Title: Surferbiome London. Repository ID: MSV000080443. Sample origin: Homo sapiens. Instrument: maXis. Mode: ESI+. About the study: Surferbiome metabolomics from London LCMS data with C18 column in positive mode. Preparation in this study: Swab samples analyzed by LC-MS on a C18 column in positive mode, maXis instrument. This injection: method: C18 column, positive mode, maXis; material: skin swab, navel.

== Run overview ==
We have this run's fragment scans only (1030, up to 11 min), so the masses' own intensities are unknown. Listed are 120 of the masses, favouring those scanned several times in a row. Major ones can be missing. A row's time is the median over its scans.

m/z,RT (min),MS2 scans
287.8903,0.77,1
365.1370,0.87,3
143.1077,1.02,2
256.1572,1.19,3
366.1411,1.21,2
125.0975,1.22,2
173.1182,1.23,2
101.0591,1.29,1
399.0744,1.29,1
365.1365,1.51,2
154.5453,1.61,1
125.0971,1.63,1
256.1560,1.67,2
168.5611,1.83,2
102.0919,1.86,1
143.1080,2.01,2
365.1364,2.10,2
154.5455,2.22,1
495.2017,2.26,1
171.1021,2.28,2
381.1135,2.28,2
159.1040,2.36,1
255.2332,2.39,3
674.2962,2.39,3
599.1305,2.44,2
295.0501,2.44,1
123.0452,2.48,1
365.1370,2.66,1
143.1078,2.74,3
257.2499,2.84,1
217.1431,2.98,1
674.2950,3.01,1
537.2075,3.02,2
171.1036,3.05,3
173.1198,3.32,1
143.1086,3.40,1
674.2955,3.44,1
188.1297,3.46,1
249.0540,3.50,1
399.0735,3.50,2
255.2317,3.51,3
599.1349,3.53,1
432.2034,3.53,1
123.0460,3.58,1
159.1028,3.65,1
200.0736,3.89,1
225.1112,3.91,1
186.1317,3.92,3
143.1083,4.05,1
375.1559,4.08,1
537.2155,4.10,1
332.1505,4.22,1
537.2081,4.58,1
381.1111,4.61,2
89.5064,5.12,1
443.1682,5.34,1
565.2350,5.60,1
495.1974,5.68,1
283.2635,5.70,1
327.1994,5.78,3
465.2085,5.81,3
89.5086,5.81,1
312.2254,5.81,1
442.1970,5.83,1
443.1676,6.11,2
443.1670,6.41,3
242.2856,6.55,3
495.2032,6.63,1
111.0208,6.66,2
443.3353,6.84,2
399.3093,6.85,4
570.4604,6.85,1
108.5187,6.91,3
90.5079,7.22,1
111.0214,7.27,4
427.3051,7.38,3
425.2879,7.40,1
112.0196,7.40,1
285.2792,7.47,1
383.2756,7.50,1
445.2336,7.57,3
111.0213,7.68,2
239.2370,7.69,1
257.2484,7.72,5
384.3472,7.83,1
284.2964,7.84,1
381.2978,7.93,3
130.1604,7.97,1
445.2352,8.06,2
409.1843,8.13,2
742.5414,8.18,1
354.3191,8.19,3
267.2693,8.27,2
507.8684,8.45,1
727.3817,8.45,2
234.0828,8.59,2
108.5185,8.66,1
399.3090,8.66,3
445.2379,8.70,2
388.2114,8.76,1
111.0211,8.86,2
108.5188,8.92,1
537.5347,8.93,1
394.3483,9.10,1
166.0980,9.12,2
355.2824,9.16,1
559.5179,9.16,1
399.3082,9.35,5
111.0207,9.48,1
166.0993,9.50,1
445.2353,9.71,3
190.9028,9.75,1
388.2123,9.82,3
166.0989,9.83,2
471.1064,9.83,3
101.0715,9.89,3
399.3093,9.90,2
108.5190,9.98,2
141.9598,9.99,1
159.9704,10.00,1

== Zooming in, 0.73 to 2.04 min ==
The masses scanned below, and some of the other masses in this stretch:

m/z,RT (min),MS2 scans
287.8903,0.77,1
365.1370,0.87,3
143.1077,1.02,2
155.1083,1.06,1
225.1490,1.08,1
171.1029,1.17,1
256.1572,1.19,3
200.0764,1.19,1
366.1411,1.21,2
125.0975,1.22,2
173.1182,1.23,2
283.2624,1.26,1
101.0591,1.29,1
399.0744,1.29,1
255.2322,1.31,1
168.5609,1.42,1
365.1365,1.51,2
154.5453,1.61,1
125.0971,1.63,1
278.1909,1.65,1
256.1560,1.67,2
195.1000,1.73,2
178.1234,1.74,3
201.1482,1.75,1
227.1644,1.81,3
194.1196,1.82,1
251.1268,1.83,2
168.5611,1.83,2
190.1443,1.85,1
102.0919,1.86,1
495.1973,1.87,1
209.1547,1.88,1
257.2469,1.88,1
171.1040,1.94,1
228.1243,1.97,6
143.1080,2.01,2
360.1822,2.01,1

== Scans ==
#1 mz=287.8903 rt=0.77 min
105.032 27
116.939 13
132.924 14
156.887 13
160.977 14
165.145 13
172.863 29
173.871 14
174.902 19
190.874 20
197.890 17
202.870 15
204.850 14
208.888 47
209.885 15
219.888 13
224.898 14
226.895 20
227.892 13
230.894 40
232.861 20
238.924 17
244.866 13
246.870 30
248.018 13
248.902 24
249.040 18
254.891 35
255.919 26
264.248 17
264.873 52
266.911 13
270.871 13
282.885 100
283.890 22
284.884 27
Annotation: Likely inorganic or metal-containing ion.

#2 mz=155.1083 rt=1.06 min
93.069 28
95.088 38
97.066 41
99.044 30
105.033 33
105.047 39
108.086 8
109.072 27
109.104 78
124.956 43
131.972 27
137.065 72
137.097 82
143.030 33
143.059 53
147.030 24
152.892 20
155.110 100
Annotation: Losses from the precursor: H2O to 137.097, C2H4O2 to 95.088. No formula scored well. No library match.

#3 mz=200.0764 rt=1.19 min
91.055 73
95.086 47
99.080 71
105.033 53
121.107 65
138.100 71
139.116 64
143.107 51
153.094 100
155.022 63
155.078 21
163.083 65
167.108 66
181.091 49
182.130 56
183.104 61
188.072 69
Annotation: Small ions: 95.086 C7H11+. No formula scored well. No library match.

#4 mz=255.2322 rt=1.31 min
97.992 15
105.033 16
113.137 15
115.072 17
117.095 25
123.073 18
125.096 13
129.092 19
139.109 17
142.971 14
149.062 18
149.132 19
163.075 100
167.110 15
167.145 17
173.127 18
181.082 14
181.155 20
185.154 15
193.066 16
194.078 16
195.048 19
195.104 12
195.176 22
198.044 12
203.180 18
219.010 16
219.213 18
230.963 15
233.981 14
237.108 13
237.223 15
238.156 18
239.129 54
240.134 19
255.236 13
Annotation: Tentative composition C16H31O2+. Much of the strong signal is not assigned to this ion.

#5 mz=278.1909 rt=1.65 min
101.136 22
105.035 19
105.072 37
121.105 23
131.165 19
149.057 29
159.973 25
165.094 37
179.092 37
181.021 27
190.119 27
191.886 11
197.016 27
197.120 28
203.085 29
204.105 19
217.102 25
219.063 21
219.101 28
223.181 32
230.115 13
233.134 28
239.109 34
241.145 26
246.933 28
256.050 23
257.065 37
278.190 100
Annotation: Tentative composition C20H24N+. A better scan would help confirm this. Much of the strong signal is not assigned to this ion.

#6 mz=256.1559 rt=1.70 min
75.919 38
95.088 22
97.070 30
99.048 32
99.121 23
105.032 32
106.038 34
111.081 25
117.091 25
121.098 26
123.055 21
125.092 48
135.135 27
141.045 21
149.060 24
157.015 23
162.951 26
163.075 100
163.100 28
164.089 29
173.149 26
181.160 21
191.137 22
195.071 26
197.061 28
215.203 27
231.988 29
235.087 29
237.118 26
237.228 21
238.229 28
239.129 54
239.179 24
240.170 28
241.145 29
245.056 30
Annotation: Losses from the precursor: NH3 to 239.129. Small ions: 117.091 C6H13O2+. No formula scored well. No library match.

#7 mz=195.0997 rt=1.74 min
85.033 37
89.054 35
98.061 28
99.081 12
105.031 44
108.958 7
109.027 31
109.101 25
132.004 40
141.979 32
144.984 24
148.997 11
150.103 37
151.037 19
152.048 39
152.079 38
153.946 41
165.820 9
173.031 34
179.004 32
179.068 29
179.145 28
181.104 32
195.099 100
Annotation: Ion formula C9H16NaO3+; adduct and structure open. This ion alone may not settle the call.

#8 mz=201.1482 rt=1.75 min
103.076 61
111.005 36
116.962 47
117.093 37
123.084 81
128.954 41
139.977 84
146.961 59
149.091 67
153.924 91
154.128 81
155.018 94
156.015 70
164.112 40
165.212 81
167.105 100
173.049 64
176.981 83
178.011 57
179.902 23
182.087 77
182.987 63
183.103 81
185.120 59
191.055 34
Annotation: Tentative composition C11H21O3+. Much of the strong signal is not assigned to this ion.

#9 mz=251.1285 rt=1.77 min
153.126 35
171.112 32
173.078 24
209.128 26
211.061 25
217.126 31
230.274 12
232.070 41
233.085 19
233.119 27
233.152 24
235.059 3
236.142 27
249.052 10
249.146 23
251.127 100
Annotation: Tentative composition C14H19O4+. This spectrum alone may not be enough to confirm it. Much of the strong signal is not assigned to this ion.

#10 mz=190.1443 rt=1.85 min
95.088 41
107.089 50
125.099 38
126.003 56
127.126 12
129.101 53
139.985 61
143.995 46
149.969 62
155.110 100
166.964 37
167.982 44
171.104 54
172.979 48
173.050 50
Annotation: Tentative composition C9H20NO3+. This ion alone may not settle the call. Much of the strong signal is not assigned to this ion.

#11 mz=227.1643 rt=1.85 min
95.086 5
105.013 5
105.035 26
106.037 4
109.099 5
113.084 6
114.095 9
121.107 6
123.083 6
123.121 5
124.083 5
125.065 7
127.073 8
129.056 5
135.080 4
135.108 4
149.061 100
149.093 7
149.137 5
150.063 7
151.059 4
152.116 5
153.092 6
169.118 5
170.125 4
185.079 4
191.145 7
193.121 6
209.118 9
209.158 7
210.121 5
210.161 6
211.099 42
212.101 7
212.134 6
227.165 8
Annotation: Tentative composition C13H23O3+. Much of the strong signal is not assigned to this ion.

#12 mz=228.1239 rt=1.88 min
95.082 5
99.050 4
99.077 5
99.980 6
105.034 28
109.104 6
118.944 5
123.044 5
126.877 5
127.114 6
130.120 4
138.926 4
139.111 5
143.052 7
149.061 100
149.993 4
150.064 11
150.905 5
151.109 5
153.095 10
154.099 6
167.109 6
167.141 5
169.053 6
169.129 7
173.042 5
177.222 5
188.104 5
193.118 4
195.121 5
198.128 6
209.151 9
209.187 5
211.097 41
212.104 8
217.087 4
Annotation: Ion formula C11H18NO4+; adduct and structure open. A better scan would help confirm this.

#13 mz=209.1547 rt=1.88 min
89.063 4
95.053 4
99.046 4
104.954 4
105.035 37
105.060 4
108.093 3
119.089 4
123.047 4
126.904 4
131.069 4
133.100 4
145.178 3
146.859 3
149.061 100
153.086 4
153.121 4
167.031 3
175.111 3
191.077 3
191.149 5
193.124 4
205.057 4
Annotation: Tentative composition C13H21O2+. This spectrum alone may not be enough to confirm it. Much of the strong signal is not assigned to this ion.

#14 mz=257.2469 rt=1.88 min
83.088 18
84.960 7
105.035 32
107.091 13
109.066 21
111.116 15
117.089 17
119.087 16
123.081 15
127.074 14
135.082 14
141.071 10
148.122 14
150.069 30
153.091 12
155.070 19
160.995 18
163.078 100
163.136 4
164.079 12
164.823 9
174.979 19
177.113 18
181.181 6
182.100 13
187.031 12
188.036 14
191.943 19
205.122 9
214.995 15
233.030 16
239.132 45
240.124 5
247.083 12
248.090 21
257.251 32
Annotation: Small ions: 111.116 C8H15+. No formula scored well. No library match.

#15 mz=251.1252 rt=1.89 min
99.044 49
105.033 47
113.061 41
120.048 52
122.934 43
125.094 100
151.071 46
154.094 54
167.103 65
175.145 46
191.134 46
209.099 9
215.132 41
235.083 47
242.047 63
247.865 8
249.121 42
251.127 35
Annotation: Tentative composition C12H20NaO4+. This ion alone may not settle the call.

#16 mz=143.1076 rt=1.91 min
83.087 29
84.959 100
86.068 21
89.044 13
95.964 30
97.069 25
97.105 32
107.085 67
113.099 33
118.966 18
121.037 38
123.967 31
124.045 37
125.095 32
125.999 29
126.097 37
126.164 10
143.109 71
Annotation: Losses from the precursor: H2O to 125.095, 2 H2O to 107.085, C2H4O2 to 83.087. No formula scored well. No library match.

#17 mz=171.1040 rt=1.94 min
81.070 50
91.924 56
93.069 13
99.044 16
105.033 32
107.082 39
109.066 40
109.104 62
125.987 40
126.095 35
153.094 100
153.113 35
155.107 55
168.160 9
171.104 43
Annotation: No formula scored well. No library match.

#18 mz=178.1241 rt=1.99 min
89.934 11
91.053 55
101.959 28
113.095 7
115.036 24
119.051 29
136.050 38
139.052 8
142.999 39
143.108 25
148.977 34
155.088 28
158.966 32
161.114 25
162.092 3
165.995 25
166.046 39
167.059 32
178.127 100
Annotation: Losses from the precursor: C3H9N to 119.051. No formula scored well. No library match.

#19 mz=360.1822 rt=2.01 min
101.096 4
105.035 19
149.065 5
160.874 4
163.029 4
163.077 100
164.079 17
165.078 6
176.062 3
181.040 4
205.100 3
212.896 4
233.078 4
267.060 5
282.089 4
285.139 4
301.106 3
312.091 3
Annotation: Ion formula C20H26NO5+; adduct and structure open. A better scan would help confirm this.

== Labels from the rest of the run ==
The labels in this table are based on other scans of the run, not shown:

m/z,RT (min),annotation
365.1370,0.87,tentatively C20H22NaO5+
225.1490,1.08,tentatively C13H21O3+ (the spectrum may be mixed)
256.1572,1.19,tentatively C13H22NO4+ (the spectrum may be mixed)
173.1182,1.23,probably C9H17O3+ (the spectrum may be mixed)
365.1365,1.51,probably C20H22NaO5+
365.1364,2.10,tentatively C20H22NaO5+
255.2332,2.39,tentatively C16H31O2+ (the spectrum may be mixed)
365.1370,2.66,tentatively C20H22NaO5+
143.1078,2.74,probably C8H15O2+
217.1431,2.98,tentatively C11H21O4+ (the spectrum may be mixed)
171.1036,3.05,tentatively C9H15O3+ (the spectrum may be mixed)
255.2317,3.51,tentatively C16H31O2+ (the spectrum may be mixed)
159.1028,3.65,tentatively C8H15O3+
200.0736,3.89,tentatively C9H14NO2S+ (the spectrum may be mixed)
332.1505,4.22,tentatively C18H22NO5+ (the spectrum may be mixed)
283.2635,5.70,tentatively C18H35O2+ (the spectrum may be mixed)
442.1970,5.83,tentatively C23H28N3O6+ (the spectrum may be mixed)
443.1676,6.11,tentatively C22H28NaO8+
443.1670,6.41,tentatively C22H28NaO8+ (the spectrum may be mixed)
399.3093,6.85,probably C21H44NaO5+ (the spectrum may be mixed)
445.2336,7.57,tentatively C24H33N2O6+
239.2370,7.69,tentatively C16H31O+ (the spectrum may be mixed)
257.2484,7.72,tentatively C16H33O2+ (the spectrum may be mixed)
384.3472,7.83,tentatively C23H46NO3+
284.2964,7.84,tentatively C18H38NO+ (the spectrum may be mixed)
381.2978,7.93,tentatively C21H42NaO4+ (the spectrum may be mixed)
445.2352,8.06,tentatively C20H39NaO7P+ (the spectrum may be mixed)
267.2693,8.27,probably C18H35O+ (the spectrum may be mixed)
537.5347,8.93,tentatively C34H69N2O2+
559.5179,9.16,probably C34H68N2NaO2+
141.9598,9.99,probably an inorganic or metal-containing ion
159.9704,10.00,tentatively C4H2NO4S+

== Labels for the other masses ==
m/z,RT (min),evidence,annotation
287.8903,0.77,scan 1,probably an inorganic or metal-containing ion
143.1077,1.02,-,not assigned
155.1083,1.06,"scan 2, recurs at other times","not assigned (perhaps background, or a peak's tail)"
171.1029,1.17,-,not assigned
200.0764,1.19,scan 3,not assigned
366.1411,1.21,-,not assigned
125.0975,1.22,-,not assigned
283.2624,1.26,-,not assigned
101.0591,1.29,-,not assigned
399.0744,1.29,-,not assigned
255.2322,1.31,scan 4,tentatively C16H31O2+ (the spectrum may be mixed)
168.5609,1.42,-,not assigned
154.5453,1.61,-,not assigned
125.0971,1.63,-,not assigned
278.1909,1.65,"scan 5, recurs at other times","tentatively C20H24N+ (the spectrum may be mixed) (perhaps background, or a peak's tail)"
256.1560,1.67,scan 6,not assigned
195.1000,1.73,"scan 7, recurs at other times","probably C9H16NaO3+ (perhaps background, or a peak's tail)"
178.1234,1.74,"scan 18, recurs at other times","not assigned (perhaps background, or a peak's tail)"
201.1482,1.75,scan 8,tentatively C11H21O3+ (the spectrum may be mixed)
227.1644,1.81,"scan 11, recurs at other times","tentatively C13H23O3+ (the spectrum may be mixed) (perhaps background, or a peak's tail)"
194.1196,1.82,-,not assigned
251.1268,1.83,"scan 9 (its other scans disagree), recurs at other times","tentatively C14H19O4+ (the spectrum may be mixed) (perhaps background, or a peak's tail)"
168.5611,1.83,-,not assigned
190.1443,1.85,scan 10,tentatively C9H20NO3+ (the spectrum may be mixed)
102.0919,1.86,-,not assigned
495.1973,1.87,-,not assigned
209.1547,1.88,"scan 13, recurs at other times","tentatively C13H21O2+ (the spectrum may be mixed) (perhaps background, or a peak's tail)"
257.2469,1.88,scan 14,not assigned
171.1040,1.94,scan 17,not assigned
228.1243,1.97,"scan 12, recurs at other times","probably C11H18NO4+ (perhaps background, or a peak's tail)"
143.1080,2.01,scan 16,not assigned
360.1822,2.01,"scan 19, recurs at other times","probably C20H26NO5+ (perhaps background, or a peak's tail)"
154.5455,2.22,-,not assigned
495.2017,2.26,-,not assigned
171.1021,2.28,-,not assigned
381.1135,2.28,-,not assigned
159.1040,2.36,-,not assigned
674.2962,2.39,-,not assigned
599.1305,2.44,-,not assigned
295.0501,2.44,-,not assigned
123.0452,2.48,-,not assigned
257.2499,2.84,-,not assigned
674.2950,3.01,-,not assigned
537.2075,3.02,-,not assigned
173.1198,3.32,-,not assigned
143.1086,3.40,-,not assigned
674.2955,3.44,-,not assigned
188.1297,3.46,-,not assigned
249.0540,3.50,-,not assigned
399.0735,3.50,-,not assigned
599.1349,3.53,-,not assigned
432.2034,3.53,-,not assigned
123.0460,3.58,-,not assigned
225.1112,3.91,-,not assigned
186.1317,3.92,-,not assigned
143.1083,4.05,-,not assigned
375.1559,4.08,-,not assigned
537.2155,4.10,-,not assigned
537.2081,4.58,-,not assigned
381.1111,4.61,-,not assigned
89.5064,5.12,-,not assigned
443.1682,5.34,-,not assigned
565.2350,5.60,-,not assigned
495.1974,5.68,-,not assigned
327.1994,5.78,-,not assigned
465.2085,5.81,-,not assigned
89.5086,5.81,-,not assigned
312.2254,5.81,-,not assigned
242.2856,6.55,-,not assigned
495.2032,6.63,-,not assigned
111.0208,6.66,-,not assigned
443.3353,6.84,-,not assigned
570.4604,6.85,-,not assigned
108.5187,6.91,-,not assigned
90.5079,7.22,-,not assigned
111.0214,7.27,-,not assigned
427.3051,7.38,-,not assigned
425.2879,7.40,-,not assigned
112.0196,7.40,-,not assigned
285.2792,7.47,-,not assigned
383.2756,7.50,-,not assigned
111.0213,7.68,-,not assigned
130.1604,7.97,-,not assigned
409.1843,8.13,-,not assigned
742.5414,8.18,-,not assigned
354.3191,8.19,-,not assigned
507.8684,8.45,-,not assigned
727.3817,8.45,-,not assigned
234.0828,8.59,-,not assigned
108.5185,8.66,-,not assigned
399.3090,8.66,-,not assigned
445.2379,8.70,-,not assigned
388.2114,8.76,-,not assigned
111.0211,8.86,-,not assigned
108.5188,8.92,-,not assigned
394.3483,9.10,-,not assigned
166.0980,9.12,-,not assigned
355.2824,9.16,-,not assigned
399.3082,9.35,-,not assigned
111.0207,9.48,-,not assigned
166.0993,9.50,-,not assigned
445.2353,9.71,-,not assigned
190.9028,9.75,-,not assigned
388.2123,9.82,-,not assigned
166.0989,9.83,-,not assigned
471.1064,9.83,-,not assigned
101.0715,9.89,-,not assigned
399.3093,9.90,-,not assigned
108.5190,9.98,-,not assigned